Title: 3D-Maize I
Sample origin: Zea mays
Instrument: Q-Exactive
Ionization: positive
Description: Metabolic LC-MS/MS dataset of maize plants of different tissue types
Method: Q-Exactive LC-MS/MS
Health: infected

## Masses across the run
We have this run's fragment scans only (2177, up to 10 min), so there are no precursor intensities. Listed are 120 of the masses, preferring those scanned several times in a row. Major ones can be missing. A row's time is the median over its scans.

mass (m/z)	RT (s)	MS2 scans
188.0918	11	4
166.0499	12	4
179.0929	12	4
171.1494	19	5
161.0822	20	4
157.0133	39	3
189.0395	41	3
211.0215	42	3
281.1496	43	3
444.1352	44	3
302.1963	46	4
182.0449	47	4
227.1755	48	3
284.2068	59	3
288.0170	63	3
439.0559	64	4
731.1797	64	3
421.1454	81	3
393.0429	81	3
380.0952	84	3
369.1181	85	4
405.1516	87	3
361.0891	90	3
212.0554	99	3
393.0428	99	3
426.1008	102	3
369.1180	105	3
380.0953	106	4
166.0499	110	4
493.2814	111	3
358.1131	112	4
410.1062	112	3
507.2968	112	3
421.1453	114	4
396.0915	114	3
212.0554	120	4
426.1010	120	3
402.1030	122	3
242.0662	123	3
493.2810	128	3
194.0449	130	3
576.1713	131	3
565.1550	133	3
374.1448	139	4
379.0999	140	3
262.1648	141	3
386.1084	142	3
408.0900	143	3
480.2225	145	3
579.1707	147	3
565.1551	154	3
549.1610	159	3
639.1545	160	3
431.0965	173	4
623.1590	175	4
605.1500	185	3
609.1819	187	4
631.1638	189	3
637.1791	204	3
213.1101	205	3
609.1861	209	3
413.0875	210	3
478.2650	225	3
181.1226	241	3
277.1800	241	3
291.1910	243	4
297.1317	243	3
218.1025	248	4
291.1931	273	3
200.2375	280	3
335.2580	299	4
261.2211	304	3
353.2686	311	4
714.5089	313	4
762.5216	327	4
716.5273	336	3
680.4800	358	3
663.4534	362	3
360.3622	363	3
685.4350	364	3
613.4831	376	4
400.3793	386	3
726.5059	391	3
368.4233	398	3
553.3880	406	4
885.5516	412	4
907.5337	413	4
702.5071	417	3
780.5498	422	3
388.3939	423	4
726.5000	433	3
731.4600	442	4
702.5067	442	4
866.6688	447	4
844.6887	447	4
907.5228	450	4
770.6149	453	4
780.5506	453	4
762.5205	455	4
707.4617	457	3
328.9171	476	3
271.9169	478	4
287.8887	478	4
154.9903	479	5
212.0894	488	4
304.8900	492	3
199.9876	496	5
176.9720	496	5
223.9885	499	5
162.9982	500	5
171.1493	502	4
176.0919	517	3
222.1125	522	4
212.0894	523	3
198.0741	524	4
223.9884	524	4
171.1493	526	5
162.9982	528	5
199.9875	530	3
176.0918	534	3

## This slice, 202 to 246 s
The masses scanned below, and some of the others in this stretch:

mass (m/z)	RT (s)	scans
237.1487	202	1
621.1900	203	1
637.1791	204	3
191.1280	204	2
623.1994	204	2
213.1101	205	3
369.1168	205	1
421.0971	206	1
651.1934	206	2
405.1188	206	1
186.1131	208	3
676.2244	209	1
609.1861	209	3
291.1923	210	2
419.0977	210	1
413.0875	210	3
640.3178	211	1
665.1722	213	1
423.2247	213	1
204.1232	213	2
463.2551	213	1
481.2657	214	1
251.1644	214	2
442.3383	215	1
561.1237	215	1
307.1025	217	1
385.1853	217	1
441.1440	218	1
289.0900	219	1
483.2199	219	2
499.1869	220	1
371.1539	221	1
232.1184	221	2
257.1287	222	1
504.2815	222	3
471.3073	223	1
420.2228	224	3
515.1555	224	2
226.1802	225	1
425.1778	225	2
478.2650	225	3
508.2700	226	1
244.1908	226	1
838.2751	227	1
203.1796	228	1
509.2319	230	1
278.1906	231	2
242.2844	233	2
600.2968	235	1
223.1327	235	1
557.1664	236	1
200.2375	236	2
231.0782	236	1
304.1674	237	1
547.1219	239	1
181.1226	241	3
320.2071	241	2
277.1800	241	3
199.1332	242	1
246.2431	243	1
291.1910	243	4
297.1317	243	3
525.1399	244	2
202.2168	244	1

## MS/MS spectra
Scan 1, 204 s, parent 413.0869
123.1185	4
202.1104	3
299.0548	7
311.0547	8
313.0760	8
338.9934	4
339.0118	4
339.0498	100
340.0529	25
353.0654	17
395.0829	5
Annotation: Best ion formula, uncertain: C21H17O9+. May be an in-source fragment.
Peaks: 299.0548: C16H11O6+; 311.0547: C17H11O6+; 339.0498: C18H11O7+ (C3H6O2 lost); 353.0654: C19H13O7+ (C2H4O2 lost)

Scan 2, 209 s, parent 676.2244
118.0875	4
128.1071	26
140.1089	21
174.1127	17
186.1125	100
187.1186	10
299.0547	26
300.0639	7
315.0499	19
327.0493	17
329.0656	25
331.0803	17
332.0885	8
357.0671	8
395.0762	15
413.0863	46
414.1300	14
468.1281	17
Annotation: Best ion formula, uncertain: C32H38NO15+.
Peaks: 128.1071: C7H14NO+; 174.1127: C8H16NO3+; 186.1125: C9H16NO3+; 299.0547: C16H11O6+; 315.0499: C16H11O7+; 327.0493: C17H11O7+; 329.0656: C17H13O7+; 357.0671: C11H17O13+; 395.0762: C21H15O8+; 413.0863: C21H17O9+; 414.1300: C22H22O8+•; 468.1281: C24H22NO9+

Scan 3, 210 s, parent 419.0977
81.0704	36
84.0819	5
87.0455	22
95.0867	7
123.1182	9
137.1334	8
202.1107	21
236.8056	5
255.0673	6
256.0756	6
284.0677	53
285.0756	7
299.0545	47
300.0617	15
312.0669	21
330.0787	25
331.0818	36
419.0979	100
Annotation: Low-mass fragments fit 137.1334 C10H17+, 81.0704 C6H9+.

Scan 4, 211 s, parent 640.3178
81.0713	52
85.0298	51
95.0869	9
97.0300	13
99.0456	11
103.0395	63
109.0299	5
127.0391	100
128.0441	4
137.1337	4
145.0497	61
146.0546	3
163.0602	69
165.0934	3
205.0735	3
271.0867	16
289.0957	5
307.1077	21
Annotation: Best ion formula, uncertain: C28H50NO15+. This ion alone may not settle the call.
Peaks: 103.0395: C4H7O3+; 127.0391: C6H7O3+; 137.1337: C10H17+; 145.0497: C6H9O4+; 163.0602: C6H11O5+

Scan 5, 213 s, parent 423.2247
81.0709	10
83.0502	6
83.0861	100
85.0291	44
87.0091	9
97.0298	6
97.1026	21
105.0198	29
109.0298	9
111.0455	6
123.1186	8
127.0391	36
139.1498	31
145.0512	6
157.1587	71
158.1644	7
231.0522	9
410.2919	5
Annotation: Low-mass fragments fit 145.0512 C7H5N4+, 127.0391 C6H7O3+, 85.0291 C4H5O2+, 83.0861 C6H11+.

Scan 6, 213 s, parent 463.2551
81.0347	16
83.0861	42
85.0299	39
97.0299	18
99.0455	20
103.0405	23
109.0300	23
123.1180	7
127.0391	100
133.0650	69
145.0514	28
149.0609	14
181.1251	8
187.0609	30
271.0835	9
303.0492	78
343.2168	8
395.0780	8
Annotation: Low-mass fragments fit 145.0514 C7H5N4+, 127.0391 C6H7O3+, 83.0861 C6H11+.

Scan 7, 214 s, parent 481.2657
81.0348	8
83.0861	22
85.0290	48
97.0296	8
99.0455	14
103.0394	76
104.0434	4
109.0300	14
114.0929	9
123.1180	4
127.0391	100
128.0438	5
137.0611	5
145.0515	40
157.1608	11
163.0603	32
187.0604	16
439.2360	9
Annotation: Precursor loses C12H20O10 to 157.1608. Low-mass fragments fit 127.0391 C6H7O3+, 103.0394 C4H7O3+, 85.0290 C4H5O2+, 83.0861 C6H11+.

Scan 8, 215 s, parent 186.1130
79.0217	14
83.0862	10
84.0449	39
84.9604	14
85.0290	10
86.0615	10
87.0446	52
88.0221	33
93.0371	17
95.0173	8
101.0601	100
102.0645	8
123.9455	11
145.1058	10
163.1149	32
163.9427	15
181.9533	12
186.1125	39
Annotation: Best ion formula, uncertain: C9H16NO3+.
Peaks: 83.0862: C6H11+; 84.0449: C4H6NO+; 85.0290: C4H5O2+; 87.0446: C4H7O2+ (C5H9NO lost); 101.0601: C5H9O2+ (C4H7NO lost); 186.1125: C9H16NO3+ (precursor)

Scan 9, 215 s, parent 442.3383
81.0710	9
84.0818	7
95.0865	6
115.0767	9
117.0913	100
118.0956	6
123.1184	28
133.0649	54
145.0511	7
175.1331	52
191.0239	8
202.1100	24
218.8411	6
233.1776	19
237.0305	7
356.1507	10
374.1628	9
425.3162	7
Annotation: [M+NH4]+ of C21H44O8; probably PPG (7), CC(O)COC(C)COC(C)COC(C)COC(C)COC(C)COC(C)CO or a near isomer. Likely class: Organooxygen compounds. This scan alone may not settle the call.
Structure candidates for C21H44O8 [M+NH4]+, most likely first: PPG (7), CC(O)COC(C)COC(C)COC(C)COC(C)COC(C)COC(C)CO, p=0.36; OCCCOCCCOCCCOCCCOCCCOCCCOCCCO, p=0.08; CC(O)COCC(C)OCC(C)OCC(C)OCC(C)OCC(C)OCC(C)O, p=0.06; none of these, p=0.50
Peaks: 81.0710: C6H9+; 95.0865: C7H11+; 117.0913: C6H13O2+; 133.0649: C9H9O+; 175.1331: C9H19O3+; 233.1776: C15H23NO+•

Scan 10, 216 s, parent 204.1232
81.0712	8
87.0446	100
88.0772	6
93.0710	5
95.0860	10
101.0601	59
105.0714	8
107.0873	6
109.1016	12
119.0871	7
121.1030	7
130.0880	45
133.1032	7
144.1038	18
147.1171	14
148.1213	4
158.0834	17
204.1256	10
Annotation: Composition C9H18NO4+; not identified further. Likely class: Carboxylic acids and derivatives. This scan alone may not settle the call.
Peaks: 87.0446: C4H7O2+; 93.0710: C7H9+; 95.0860: C7H11+; 101.0601: C5H9O2+; 109.1016: C8H13+ (CH5NO4 lost); 204.1256: C9H18NO4+ (precursor)

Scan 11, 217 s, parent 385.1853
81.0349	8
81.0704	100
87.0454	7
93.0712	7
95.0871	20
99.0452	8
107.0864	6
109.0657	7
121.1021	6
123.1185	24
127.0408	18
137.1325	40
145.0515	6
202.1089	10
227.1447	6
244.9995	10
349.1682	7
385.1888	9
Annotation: Low-mass fragments fit 137.1325 C10H17+, 121.1021 C9H13+, 109.0657 C7H9O+, 107.0864 C8H11+, 81.0704 C6H9+.

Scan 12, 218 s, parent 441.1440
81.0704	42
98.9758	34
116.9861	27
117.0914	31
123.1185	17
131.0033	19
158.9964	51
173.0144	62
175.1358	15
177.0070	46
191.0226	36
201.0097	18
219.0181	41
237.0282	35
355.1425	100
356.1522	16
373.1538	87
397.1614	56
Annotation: Low-mass fragments fit 117.0914 C6H13O2+, 81.0704 C6H9+.

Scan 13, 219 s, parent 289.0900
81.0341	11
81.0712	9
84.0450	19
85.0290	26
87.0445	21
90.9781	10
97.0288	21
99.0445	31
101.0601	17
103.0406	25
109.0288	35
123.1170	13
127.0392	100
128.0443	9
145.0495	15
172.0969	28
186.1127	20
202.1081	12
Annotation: Best ion formula, uncertain: C12H17O8+.
Peaks: 81.0341: C5H5O+; 85.0290: C4H5O2+; 87.0445: C4H7O2+; 97.0288: C5H5O2+; 99.0445: C5H7O2+; 101.0601: C5H9O2+; 109.0288: C6H5O2+; 123.1170: C9H15+; 127.0392: C6H7O3+; 145.0495: C6H9O4+

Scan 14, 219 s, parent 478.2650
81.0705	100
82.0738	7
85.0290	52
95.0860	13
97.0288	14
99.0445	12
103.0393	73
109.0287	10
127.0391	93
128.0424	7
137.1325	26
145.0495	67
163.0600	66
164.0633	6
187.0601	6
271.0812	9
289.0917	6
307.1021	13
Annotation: Tentatively C=CC(C)(CCC=C(C)C)OC1OC(COC(=O)CC(C)(O)CC(=O)O)C(O)C(O)C1O or a related isomer (C22H36O10, [M+NH4]+). Likely class: Saccharolipids.
Structure candidates for C22H36O10 [M+NH4]+, most likely first: C=CC(C)(CCC=C(C)C)OC1OC(COC(=O)CC(C)(O)CC(=O)O)C(O)C(O)C1O, p=0.37; CC(C)=CCCC(C)=CCOC1OC(COC(=O)CC(C)(O)CC(=O)O)C(O)C(O)C1O (in silico), p=0.03; none of these, p=0.60
Peaks: 81.0705: C6H9+; 85.0290: C4H5O2+; 95.0860: C7H11+; 97.0288: C5H5O2+; 99.0445: C5H7O2+; 103.0393: C4H7O3+; 109.0287: C6H5O2+; 127.0391: C6H7O3+; 137.1325: C10H17+; 145.0495: C6H9O4+; 163.0600: C6H11O5+; 187.0601: C8H11O5+; 289.0917: C12H17O8+; 307.1021: C12H19O9+

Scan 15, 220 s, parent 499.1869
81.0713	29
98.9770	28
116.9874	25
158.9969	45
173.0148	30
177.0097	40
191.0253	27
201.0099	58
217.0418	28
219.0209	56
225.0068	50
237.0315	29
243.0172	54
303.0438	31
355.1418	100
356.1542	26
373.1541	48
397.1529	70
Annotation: Formula candidates: C24H32N2NaO6S+ 0.08.

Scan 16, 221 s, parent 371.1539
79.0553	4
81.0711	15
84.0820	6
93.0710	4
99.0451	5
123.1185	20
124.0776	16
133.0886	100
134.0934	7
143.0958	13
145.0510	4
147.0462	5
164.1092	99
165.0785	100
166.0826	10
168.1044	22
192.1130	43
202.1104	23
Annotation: Best ion formula, uncertain: C19H23N4O2S+.
Peaks: 79.0553: C6H7+; 93.0710: C7H9+; 99.0451: C5H7O2+; 145.0510: C7H5N4+; 165.0785: C9H11NO2+•; 192.1130: C10H14N3O+; 202.1104: C12H14N2O+•

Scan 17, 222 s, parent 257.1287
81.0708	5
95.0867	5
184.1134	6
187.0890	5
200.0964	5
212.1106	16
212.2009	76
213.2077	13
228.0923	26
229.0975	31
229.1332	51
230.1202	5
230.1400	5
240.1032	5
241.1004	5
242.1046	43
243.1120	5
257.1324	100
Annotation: Precursor loses CO to 229.1332, C2H4 to 229.0975. Low-mass fragments fit 81.0708 C6H9+.

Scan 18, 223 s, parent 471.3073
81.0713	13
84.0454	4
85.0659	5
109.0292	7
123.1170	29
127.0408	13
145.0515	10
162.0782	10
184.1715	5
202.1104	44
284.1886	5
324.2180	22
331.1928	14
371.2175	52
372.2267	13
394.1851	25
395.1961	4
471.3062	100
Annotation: Best ion formula, uncertain: C24H43N2O7+. This scan alone may not settle the call.
Peaks: 84.0454: C4H6NO+; 85.0659: C5H9O+; 109.0292: C6H5O2+; 123.1170: C9H15+; 162.0782: C9H10N2O+•; 202.1104: C12H14N2O+•; 324.2180: C18H30NO4+; 371.2175: C18H31N2O6+; 372.2267: C18H32N2O6+•; 471.3062: C24H43N2O7+ (precursor)

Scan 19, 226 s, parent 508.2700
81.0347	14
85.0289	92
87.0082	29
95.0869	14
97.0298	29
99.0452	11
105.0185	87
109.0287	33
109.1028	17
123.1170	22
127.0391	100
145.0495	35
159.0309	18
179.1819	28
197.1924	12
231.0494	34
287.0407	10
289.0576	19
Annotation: Low-mass fragments fit 127.0391 C6H7O3+, 123.1170 C9H15+, 109.0287 C6H5O2+, 105.0185 C3H5O4+, 87.0082 C3H3O3+, 85.0289 C4H5O2+.

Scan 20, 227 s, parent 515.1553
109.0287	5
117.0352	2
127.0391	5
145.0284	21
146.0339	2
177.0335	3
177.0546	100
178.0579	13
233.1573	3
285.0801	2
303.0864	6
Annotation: Likely formula C26H26O11 ([M+H]+, ion C26H27O11+).
Structure candidates for C26H28O12 [M+H-H2O]+, most likely first: COc1cc(C=CC(=O)OC2C(O)C(O)C(O)C(OC(=O)C=Cc3ccc(O)c(OC)c3)C2O)ccc1O, p=0.09; COc1cc(C=CC(=O)OC2C(O)C(O)C(OC(=O)C=Cc3ccc(O)c(OC)c3)C(O)C2O)ccc1O, p=0.06; none of these, p=0.85
Peaks: 109.0287: C6H5O2+; 127.0391: C6H7O3+; 145.0284: C9H5O2+; 177.0546: C10H9O3+; 303.0864: C16H15O6+

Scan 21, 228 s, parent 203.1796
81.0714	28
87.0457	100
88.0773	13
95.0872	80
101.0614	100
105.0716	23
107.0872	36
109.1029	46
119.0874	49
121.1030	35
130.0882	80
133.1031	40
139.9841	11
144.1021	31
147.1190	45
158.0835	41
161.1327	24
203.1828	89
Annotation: Precursor loses C3H6 to 161.1327. Low-mass fragments fit 161.1327 C12H17+.

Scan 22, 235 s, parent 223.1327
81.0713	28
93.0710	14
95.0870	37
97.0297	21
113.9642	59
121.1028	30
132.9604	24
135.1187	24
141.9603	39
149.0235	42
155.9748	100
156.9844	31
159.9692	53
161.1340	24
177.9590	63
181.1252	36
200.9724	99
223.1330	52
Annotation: Composition C13H19O3+; not identified further. This scan alone may not settle the call. Much of the strong signal is not assigned to this ion.

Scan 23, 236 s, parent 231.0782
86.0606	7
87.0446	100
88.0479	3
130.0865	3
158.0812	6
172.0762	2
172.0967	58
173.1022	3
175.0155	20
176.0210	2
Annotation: Best ion formula, uncertain: C12H16KO2+. This ion alone may not settle the call.
Peaks: 87.0446: C4H7O2+; 175.0155: C8H8KO2+ (C4H8 lost)

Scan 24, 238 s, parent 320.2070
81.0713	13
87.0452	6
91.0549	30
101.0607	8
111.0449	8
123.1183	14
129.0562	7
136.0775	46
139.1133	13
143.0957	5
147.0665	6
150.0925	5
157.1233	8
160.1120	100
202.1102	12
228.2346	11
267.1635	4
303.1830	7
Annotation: Low-mass fragments fit 157.1233 C9H17O2+, 111.0449 C6H7O2+, 91.0549 C7H7+. Commonly read as 91.0549 (benzyl or tropylium), though other structures fit.

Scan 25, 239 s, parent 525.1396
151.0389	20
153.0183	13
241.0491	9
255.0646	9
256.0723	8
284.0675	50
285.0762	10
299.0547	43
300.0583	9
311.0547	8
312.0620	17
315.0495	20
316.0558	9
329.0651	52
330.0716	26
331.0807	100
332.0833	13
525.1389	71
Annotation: Likely formula C27H24O11 ([M+H]+, ion C27H25O11+).
Structure candidates for C27H24O11 [M+H]+, most likely first: COc1cc(C(=O)C(CO)Oc2c(OC)cc(-c3cc(=O)c4c(O)cc(O)cc4o3)cc2OC)ccc1O (in silico), p=0.20; none of these, p=0.80
Peaks: 151.0389: C8H7O3+; 153.0183: C7H5O4+; 241.0491: C14H9O4+; 255.0646: C15H11O4+; 284.0675: C16H12O5+•; 285.0762: C16H13O5+; 299.0547: C16H11O6+; 311.0547: C17H11O6+; 315.0495: C16H11O7+; 329.0651: C17H13O7+; 331.0807: C17H15O7+; 525.1389: C27H25O11+ (precursor)

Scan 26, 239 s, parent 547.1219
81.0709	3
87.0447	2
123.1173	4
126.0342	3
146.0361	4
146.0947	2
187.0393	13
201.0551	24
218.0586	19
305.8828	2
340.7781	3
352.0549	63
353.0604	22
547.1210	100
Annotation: Appears at about the same time as scan 25, and the two masses fit one molecule, C27H24O11, as [M+H]+ there and [M+Na]+ here. So this ion is probably C27H24NaO11+.
Peaks: 81.0709: C6H9+; 123.1173: C9H15+; 187.0393: C11H7O3+; 201.0551: C12H9O3+; 218.0586: C12H10O4+•; 352.0549: C17H13NaO7+•; 547.1210: C27H24NaO11+ (precursor)

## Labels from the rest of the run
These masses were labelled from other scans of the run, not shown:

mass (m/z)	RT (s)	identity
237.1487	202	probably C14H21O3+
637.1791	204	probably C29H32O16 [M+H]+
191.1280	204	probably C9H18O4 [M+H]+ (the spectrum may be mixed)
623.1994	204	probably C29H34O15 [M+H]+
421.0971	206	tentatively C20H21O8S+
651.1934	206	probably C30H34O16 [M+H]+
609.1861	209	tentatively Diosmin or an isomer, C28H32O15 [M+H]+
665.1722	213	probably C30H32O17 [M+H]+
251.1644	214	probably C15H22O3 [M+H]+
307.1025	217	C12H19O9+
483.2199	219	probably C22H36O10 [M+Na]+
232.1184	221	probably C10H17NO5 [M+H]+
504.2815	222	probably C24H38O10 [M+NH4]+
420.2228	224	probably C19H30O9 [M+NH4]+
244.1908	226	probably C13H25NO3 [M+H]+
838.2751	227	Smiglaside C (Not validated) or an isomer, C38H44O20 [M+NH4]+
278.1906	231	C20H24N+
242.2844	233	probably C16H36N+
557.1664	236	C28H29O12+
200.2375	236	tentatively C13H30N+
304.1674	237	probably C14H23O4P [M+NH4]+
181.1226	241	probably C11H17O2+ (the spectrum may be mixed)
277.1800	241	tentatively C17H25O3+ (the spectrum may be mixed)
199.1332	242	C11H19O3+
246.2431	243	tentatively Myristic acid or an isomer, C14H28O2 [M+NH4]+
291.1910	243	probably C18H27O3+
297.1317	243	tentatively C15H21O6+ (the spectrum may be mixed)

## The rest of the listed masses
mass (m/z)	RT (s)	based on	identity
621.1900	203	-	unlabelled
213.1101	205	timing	probably [M+Na]+ of the molecule that gives 191.1280 (C9H18O4)
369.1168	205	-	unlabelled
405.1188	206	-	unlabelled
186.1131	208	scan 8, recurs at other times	tentatively C9H16NO3+ (perhaps background, or a peak's tail)
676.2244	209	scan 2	tentatively C32H38NO15+
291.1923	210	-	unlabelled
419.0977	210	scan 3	unlabelled
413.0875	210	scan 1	tentatively C21H17O9+
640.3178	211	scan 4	tentatively C28H50NO15+
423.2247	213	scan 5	unlabelled
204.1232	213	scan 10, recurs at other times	probably C9H18NO4+ (perhaps background, or a peak's tail)
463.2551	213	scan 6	unlabelled
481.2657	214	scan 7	unlabelled
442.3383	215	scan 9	likely PPG (7) or an isomer, C21H44O8 [M+NH4]+, usually a lab contaminant
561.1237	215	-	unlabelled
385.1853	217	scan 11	unlabelled
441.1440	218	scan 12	unlabelled
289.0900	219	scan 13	tentatively C12H17O8+
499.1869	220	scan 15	unlabelled
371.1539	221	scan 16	tentatively C19H23N4O2S+
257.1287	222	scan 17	unlabelled
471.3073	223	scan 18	tentatively C24H43N2O7+
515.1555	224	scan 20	probably C26H26O11 [M+H]+
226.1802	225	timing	probably [M+H-H2O]+ of the molecule that gives 244.1908 (C13H25NO3)
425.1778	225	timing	probably [M+Na]+ of the molecule that gives 420.2228 (C19H30O9)
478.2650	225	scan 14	tentatively C=CC(C)(CCC=C(C)C)OC1OC(COC(=O)CC(C)(O)CC(=O)O)C(O)C(O)C1O or an isomer, C22H36O10 [M+NH4]+
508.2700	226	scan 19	unlabelled
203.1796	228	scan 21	unlabelled
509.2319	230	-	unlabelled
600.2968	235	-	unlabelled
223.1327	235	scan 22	probably C13H19O3+ (the spectrum may be mixed)
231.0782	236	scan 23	tentatively C12H16KO2+
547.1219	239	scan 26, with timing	probably [M+Na]+ of the molecule that gives 525.1399 (C27H24O11)
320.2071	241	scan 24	unlabelled
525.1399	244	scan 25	probably C27H24O11 [M+H]+
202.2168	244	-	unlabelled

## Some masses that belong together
- At 204 s, 2 masses probably come from one molecule, C9H18O4: 191.1280 [M+H]+ and 213.1101 [M+Na]+.
- At 224 s, 2 masses probably come from one molecule, C19H30O9: 420.2228 [M+NH4]+ and 425.1778 [M+Na]+.
- At 226 s, 2 masses probably come from one molecule, C13H25NO3: 244.1908 [M+H]+ and 226.1802 [M+H-H2O]+.
- At 244 s, 2 masses probably come from one molecule, C27H24O11: 525.1399 [M+H]+ and 547.1219 [M+Na]+.